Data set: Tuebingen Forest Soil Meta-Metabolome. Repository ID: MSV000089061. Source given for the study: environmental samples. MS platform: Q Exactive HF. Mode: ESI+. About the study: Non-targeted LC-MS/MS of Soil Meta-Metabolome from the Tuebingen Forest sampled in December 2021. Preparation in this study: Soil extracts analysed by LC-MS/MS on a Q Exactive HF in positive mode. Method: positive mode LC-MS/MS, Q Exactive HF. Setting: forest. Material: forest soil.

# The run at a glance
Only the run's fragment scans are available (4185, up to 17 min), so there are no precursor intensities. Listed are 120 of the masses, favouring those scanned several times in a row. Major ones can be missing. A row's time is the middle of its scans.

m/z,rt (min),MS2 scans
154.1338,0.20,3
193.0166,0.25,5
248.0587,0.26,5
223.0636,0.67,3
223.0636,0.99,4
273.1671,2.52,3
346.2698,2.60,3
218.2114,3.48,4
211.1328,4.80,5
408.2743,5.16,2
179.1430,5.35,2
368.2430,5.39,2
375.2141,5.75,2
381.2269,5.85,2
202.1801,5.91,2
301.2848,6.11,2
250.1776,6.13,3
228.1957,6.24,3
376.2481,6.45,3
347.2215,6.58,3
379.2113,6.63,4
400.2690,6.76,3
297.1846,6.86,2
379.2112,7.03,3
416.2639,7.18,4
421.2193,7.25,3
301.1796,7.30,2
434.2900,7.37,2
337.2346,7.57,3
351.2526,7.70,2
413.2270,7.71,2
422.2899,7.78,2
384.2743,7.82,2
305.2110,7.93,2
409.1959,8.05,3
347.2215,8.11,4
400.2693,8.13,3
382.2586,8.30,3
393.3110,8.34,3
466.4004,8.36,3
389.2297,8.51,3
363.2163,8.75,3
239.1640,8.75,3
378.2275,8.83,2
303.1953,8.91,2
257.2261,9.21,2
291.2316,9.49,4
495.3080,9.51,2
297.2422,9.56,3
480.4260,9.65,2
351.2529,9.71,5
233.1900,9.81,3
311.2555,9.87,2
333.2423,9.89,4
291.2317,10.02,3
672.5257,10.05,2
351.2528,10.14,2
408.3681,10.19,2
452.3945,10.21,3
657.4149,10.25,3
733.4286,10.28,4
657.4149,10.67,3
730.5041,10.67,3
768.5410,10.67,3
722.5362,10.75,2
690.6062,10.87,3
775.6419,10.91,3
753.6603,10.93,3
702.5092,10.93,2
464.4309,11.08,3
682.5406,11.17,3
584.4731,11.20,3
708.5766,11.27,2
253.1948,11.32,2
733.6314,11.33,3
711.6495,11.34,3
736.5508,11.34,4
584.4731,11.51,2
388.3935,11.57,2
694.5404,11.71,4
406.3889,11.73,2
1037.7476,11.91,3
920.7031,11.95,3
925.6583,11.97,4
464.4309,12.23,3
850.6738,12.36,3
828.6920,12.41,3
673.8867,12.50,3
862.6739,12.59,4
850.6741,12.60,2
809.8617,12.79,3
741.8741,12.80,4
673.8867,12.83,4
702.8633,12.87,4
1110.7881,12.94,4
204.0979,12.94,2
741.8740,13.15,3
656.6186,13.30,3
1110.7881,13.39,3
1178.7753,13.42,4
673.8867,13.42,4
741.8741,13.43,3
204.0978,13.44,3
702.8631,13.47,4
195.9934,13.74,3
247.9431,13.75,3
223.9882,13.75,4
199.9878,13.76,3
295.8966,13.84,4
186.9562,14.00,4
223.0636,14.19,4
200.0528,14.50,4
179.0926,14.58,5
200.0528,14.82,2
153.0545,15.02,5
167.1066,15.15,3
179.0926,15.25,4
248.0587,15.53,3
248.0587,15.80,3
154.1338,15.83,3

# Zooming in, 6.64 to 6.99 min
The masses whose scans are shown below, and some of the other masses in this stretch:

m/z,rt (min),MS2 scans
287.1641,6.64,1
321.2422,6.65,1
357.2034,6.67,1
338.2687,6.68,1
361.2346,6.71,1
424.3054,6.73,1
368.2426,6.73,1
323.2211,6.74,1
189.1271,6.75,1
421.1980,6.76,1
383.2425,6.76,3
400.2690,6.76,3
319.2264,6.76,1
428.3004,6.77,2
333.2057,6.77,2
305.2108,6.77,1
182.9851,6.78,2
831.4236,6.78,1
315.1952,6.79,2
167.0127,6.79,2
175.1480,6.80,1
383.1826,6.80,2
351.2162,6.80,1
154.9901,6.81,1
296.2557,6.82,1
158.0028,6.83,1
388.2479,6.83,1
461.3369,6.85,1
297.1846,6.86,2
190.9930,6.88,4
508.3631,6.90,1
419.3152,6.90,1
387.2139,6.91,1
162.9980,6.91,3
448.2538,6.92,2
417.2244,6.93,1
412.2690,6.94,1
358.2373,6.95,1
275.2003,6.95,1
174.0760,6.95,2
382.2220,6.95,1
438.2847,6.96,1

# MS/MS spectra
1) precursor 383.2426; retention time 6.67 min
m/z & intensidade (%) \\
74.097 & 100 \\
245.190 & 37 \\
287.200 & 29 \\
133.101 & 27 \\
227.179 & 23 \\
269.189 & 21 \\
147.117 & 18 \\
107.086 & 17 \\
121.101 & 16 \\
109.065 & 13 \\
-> C21H35O6+; most likely C21H34O6 as [M+H]+. No structure assigned. Estimated probability 0.79.
Peak assignments:
107.086 = C8H11+
109.065 = C7H9O+
147.117 = C11H15+
245.190 = C17H25O+
287.200 = C19H27O2+

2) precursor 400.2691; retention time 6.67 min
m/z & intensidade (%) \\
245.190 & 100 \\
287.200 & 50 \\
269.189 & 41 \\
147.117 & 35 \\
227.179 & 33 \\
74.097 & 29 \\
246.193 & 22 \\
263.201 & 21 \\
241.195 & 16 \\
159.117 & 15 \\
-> Ion formula probably C21H38NO6+. Estimated probability 0.59.
Peak assignments:
147.117 = C11H15+
159.117 = C12H15+
241.195 = C18H25+
263.201 = C17H27O2+
269.189 = C19H25O+
287.200 = C19H27O2+

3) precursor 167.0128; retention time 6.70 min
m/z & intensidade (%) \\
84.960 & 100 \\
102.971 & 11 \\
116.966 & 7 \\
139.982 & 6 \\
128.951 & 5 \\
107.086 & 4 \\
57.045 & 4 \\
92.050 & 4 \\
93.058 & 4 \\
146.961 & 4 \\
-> Likely inorganic or metal-containing ion. This scan alone may not settle the call. Estimated probability 0.78.

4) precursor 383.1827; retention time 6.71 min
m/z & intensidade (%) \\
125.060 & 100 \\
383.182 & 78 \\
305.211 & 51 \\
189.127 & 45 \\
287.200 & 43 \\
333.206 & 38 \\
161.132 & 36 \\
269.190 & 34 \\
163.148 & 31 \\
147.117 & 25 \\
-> C21H28NaO5+; most likely C21H28O5 as [M+Na]+. No structure assigned. Estimated probability 0.77.
Candidates for C21H28O5 [M+Na]+, with the chance of each:
Cortisone, CC12CCC(=O)C=C1CCC1C2C(=O)CC2(C)C1CCC2(O)C(=O)CO (7%)
COC(=O)C1(C)CCCC23COC4C5OC(=O)C=C5C(C)C(CCC12)C43 (4%)
aldosterone hemiacetal, CC12CCC(=O)C=C1CCC1C2C2CC3(C(O)O2)C(C(=O)CO)CCC13 (3%)
other (86%)
Peak assignments:
125.060 = C7H9O2+
147.117 = C11H15+
161.132 = C12H17+
163.148 = C12H19+
189.127 = C13H17O+
269.190 = C19H25O+
287.200 = C19H27O2+ (loss of C2HNaO3)
383.182 = precursor

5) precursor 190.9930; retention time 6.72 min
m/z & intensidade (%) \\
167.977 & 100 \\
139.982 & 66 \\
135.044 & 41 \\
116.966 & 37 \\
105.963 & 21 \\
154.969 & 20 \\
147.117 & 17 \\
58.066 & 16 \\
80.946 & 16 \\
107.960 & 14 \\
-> Likely inorganic or metal-containing ion. Estimated probability 0.80.

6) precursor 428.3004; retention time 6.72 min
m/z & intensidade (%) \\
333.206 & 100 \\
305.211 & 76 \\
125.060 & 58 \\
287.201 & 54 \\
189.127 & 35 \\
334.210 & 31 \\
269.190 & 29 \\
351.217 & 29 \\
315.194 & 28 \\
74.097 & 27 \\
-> Ion formula C23H42NO6+; adduct and structure open. Estimated probability 0.93.
Peak assignments:
125.060 = C7H9O2+
189.127 = C13H17O+
333.206 = C20H29O4+
351.217 = C20H31O5+

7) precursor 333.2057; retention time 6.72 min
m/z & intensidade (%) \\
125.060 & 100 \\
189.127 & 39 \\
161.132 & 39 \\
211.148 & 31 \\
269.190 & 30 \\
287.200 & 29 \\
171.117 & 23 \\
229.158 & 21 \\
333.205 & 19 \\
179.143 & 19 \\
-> Ion formula C20H29O4+; adduct and structure open. Estimated probability 1.00.
Peak assignments:
125.060 = C7H9O2+
161.132 = C12H17+
171.117 = C13H15+
179.143 = C12H19O+
189.127 = C13H17O+
211.148 = C16H19+
229.158 = C16H21O+
269.190 = C19H25O+ (loss of CH2O2 + H2O)
287.200 = C19H27O2+ (loss of CH2O2)
333.205 = precursor

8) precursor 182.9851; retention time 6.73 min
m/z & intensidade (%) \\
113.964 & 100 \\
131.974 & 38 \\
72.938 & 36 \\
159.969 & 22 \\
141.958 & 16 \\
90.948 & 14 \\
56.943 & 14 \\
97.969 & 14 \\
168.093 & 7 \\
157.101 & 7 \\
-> Likely inorganic or metal-containing ion. Estimated probability 0.80.

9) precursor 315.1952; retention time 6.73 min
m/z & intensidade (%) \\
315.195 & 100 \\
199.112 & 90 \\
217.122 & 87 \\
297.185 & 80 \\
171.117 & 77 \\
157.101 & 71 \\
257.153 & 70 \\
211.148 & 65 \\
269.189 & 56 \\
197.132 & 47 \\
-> Ion formula C20H27O3+; adduct and structure open. Estimated probability 0.99.
Peak assignments:
157.101 = C12H13+
171.117 = C13H15+
197.132 = C15H17+
199.112 = C14H15O+
211.148 = C16H19+
217.122 = C14H17O2+ (loss of C6H10O)
257.153 = C17H21O2+ (loss of C3H6O)
297.185 = C20H25O2+ (loss of H2O)
315.195 = precursor

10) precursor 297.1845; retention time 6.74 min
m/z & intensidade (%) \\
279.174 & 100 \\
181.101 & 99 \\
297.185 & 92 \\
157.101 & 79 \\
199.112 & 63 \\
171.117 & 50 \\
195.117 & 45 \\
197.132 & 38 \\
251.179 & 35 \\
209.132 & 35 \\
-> Ion formula C20H25O2+; adduct and structure open. Estimated probability 1.00.
Peak assignments:
157.101 = C12H13+
171.117 = C13H15+
181.101 = C14H13+
195.117 = C15H15+
197.132 = C15H17+
199.112 = C14H15O+ (loss of C6H10O)
209.132 = C16H17+ (loss of C4H8O2)
251.179 = C19H23+ (loss of CH2O2)
279.174 = C20H23O+ (loss of H2O)
297.185 = precursor

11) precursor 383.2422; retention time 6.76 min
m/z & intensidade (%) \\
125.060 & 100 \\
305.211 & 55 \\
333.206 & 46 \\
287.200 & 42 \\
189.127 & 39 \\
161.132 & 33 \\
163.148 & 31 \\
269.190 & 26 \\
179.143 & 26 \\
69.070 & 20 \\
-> C21H35O6+; most likely C21H34O6 as [M+H]+. No structure assigned. Estimated probability 0.88.
Peak assignments:
69.070 = C5H9+
125.060 = C7H9O2+
161.132 = C12H17+
163.148 = C12H19+
179.143 = C12H19O+
189.127 = C13H17O+
269.190 = C19H25O+
287.200 = C19H27O2+
305.211 = C19H29O3+ (loss of C2H6O3)
333.206 = C20H29O4+

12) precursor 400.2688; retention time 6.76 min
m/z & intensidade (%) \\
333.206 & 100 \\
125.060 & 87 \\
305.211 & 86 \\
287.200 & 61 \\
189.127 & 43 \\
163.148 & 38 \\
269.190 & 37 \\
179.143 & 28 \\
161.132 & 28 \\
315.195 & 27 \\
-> C21H38NO6+; most likely C21H34O6 as [M+NH4]+. No structure assigned. Estimated probability 0.99.
Peak assignments:
125.060 = C7H9O2+
161.132 = C12H17+
163.148 = C12H19+
179.143 = C12H19O+
189.127 = C13H17O+
269.190 = C19H25O+
287.200 = C19H27O2+
305.211 = C19H29O3+
315.195 = C20H27O3+
333.206 = C20H29O4+

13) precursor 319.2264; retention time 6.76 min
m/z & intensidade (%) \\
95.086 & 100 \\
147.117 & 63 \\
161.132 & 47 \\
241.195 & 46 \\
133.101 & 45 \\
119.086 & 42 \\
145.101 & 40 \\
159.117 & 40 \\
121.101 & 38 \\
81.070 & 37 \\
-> C20H31O3+; most likely C20H30O3 as [M+H]+. No structure assigned. Estimated probability 0.84.
Peak assignments:
81.070 = C6H9+
95.086 = C7H11+
119.086 = C9H11+
145.101 = C11H13+
147.117 = C11H15+
159.117 = C12H15+
161.132 = C12H17+
241.195 = C18H25+ (loss of C2H6O3)

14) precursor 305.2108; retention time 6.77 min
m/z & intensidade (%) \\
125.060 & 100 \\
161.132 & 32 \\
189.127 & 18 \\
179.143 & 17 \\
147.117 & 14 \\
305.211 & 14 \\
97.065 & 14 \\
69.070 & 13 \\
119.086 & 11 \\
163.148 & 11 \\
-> Ion formula C19H29O3+; adduct and structure open. Estimated probability 1.00.
Peak assignments:
69.070 = C5H9+
97.065 = C6H9O+
119.086 = C9H11+
125.060 = C7H9O2+
147.117 = C11H15+
161.132 = C12H17+
163.148 = C12H19+
179.143 = C12H19O+
189.127 = C13H17O+
305.211 = precursor

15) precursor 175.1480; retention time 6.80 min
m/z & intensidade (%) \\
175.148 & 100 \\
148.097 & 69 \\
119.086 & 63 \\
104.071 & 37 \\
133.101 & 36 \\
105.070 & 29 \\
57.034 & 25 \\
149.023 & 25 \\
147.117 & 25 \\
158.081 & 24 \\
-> Ion formula probably C13H19+.

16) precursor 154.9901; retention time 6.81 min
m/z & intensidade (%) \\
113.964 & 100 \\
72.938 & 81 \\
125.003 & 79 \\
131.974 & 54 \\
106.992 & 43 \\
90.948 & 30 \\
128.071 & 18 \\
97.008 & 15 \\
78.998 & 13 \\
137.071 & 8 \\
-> Likely iron adduct ion: FeC4H7N2O+. Estimated probability 0.90.

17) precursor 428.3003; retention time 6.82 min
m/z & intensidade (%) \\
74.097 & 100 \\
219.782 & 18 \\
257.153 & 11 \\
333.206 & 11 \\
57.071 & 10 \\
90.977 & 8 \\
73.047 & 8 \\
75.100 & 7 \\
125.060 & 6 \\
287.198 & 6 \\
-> Ion formula probably C23H42NO6+. Estimated probability 0.59.
Peak assignments:
57.071 = C4H9+
74.097 = C4H12N+
125.060 = C7H9O2+
333.206 = C20H29O4+

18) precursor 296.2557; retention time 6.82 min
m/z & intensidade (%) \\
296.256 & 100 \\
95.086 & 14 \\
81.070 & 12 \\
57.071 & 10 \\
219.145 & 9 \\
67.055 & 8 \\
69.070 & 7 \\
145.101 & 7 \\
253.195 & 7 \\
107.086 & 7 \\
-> Ion formula C16H35NNaO2+; adduct and structure open. This ion alone may not settle the call. Estimated probability 0.97.
Peak assignments:
57.071 = C4H9+
67.055 = C5H7+
69.070 = C5H9+
81.070 = C6H9+
95.086 = C7H11+
107.086 = C8H11+
296.256 = precursor

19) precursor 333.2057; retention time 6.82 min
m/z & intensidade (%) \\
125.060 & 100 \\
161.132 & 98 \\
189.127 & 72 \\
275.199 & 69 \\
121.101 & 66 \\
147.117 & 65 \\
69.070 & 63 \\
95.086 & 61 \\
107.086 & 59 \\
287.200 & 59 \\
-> Precursor loses CH2O2 to 287.200. By mass alone: 147.117 C11H15+, 125.060 C7H9O2+, 107.086 C8H11+, 95.086 C7H11+, 69.070 C5H9+.

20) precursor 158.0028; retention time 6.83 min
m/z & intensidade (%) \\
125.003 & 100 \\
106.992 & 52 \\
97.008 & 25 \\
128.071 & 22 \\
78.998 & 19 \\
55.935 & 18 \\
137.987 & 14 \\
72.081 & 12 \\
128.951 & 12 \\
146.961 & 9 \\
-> Not annotated.

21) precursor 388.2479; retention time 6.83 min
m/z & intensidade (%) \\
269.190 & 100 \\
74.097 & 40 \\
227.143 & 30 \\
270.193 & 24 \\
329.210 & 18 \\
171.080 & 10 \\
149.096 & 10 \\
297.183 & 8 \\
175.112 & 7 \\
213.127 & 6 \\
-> Ion formula C23H34NO4+; adduct and structure open. Estimated probability 0.99.
Peak assignments:
149.096 = C10H13O+
171.080 = C12H11O+
175.112 = C12H15O+
213.127 = C15H17O+
227.143 = C16H19O+
269.190 = C19H25O+

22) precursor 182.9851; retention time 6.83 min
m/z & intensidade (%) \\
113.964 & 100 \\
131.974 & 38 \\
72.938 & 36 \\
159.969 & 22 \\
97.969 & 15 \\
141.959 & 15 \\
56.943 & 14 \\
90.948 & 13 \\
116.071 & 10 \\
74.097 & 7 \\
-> Likely inorganic or metal-containing ion. Estimated probability 0.80.

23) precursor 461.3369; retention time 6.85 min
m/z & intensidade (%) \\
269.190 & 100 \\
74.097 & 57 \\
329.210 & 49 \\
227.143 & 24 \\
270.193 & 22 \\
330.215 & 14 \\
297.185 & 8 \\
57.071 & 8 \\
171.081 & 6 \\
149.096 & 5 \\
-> Ion formula probably C27H45N2O4+. Estimated probability 0.76.
Peak assignments:
57.071 = C4H9+
74.097 = C4H12N+
149.096 = C10H13O+
171.081 = C12H11O+
227.143 = C16H19O+
269.190 = C19H25O+

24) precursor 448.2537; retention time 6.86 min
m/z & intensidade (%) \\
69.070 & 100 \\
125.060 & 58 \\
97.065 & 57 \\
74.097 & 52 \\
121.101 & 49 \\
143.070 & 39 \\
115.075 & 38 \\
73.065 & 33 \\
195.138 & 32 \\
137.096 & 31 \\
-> Ion formula probably C21H38NO9+. Estimated probability 0.78.
Peak assignments:
69.070 = C5H9+
73.065 = C4H9O+
97.065 = C6H9O+
115.075 = C6H11O2+
125.060 = C7H9O2+
137.096 = C9H13O+
143.070 = C7H11O3+
195.138 = C12H19O2+

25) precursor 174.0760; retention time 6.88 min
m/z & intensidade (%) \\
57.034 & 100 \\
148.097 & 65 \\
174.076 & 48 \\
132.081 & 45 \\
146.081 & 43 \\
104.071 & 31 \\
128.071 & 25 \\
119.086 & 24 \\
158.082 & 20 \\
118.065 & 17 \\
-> Ion formula C7H12NO4+; adduct and structure open.

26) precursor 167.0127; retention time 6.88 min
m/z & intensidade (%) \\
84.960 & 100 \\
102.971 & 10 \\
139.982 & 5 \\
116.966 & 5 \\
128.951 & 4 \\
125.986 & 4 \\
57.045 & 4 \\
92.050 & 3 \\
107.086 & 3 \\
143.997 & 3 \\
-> Likely inorganic or metal-containing ion. Estimated probability 0.80.

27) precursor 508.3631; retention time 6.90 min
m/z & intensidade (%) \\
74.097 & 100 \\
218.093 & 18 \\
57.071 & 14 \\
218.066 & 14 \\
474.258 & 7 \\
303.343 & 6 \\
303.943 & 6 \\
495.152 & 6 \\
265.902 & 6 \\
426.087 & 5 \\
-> Ranked ion formulas (unconfirmed): C29H50NO6+, score 0.28. By mass alone: 74.097 C4H12N+.

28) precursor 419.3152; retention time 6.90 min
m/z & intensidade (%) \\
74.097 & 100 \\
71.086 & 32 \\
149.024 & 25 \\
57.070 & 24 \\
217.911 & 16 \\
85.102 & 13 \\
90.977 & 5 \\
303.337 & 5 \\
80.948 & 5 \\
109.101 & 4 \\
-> C26H43O4+; most likely C26H42O4 as [M+H]+. No structure assigned. Some main peaks are unassigned, so the spectrum may be mixed.

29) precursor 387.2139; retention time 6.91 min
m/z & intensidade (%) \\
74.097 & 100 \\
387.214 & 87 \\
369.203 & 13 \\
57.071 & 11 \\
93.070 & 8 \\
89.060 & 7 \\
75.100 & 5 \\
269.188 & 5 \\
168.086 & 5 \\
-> Ion formula C21H32NaO5+; adduct and structure open. This ion alone may not settle the call.

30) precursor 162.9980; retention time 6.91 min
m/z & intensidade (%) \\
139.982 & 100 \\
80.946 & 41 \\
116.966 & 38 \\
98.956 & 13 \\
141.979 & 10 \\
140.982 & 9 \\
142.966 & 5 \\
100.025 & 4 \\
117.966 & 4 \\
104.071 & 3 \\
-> Likely inorganic or metal-containing ion. Estimated probability 0.80.

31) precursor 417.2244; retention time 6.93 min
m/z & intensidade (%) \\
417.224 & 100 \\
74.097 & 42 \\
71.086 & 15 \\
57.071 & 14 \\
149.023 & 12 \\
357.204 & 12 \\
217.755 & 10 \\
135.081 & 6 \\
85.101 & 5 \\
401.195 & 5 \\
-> Ion formula probably C22H34NaO6+. This ion alone may not settle the call. Estimated probability 0.74.
Peak assignments:
57.071 = C4H9+
71.086 = C5H11+
85.101 = C6H13+
135.081 = C9H11O+
149.023 = C8H5O3+
357.204 = C20H30NaO4+ (loss of C2H4O2)
401.195 = C21H30NaO6+ (loss of CH4)
417.224 = precursor

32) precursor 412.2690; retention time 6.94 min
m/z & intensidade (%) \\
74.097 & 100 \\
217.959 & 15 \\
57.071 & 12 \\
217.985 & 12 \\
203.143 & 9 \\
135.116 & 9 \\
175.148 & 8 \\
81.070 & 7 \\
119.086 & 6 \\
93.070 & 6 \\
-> Ion formula probably C22H38NO6+. Estimated probability 0.76.
Peak assignments:
57.071 = C4H9+
81.070 = C6H9+
93.070 = C7H9+
119.086 = C9H11+
135.116 = C10H15+
175.148 = C13H19+
203.143 = C14H19O+

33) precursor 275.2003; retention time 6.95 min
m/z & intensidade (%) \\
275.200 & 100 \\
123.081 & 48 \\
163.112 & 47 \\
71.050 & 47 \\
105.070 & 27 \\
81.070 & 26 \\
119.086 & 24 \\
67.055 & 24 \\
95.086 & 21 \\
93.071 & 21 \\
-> Ion formula C18H27O2+; adduct and structure open. Estimated probability 1.00.
Peak assignments:
67.055 = C5H7+
71.050 = C4H7O+
81.070 = C6H9+
93.071 = C7H9+
95.086 = C7H11+
105.070 = C8H9+
119.086 = C9H11+
123.081 = C8H11O+
163.112 = C11H15O+
275.200 = precursor

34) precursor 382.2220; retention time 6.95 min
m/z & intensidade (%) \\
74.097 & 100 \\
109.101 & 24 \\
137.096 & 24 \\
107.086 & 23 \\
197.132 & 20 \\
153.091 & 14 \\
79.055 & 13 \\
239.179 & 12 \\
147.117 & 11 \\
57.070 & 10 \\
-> Ion formula probably C20H32NO6+. This ion alone may not settle the call. Estimated probability 0.87.
Peak assignments:
57.070 = C4H9+
79.055 = C6H7+
107.086 = C8H11+
109.101 = C8H13+
137.096 = C9H13O+
147.117 = C11H15+
153.091 = C9H13O2+
197.132 = C15H17+
239.179 = C18H23+

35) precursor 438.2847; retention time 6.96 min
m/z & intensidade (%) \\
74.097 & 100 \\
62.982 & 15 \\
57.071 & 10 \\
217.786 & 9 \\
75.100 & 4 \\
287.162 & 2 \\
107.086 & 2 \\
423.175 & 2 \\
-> Ion formula C24H40NO6+; adduct and structure open. This scan alone may not settle the call. Estimated probability 0.97.
Peak assignments:
57.071 = C4H9+

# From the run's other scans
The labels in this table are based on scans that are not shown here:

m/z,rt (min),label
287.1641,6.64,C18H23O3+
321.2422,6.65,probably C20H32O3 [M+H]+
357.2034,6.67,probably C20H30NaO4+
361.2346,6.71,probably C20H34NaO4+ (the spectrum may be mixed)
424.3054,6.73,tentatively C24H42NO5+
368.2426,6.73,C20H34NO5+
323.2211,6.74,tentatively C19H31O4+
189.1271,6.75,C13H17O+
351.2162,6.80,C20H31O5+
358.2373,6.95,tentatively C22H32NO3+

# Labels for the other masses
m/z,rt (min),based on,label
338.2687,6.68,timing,probably [M+NH4]+ of the molecule that gives 321.2422 (C20H32O3)
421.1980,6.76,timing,probably [M+K]+ of the molecule that gives 400.2690 (C21H34O6)
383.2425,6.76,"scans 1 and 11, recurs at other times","probably C21H34O6 [M+H]+ (perhaps background, or a peak's tail)"
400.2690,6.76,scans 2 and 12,probably C21H34O6 [M+NH4]+
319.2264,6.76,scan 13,probably C20H30O3 [M+H]+
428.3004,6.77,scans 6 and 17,C23H42NO6+
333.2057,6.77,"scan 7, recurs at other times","C20H29O4+ (perhaps background, or a peak's tail)"
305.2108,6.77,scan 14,C19H29O3+
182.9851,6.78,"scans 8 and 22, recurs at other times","probably an inorganic or metal-containing ion (perhaps background, or a peak's tail)"
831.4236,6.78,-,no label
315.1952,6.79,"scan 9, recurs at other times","C20H27O3+ (perhaps background, or a peak's tail)"
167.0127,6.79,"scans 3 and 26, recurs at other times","probably an inorganic or metal-containing ion (perhaps background, or a peak's tail)"
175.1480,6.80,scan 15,tentatively C13H19+
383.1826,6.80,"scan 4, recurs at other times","probably C21H28O5 [M+Na]+ (perhaps background, or a peak's tail)"
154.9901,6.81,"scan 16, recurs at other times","probably an iron adduct ion (perhaps background, or a peak's tail)"
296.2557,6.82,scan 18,probably C16H35NNaO2+
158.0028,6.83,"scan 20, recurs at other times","no label (perhaps background, or a peak's tail)"
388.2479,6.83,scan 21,C23H34NO4+
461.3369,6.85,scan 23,tentatively C27H45N2O4+
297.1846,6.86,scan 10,C20H25O2+
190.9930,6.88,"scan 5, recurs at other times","probably an inorganic or metal-containing ion (perhaps background, or a peak's tail)"
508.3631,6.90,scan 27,no label
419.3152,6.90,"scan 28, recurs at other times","probably C26H42O4 [M+H]+ (the spectrum may be mixed) (perhaps background, or a peak's tail)"
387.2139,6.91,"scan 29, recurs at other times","probably C21H32NaO5+ (perhaps background, or a peak's tail)"
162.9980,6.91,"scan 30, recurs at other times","probably an inorganic or metal-containing ion (perhaps background, or a peak's tail)"
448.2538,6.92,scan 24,tentatively C21H38NO9+
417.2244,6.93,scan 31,tentatively C22H34NaO6+
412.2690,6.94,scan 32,tentatively C22H38NO6+
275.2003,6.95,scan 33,C18H27O2+
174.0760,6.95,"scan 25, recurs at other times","probably C7H12NO4+ (perhaps background, or a peak's tail)"
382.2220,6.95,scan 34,tentatively C20H32NO6+
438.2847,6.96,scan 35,probably C24H40NO6+

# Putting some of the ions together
- At 6.65 min, 2 masses probably come from one molecule, C20H32O3: 321.2422 [M+H]+ and 338.2687 [M+NH4]+.
- At 6.76 min, 2 masses probably come from one molecule, C21H34O6: 400.2690 [M+NH4]+ and 421.1980 [M+K]+.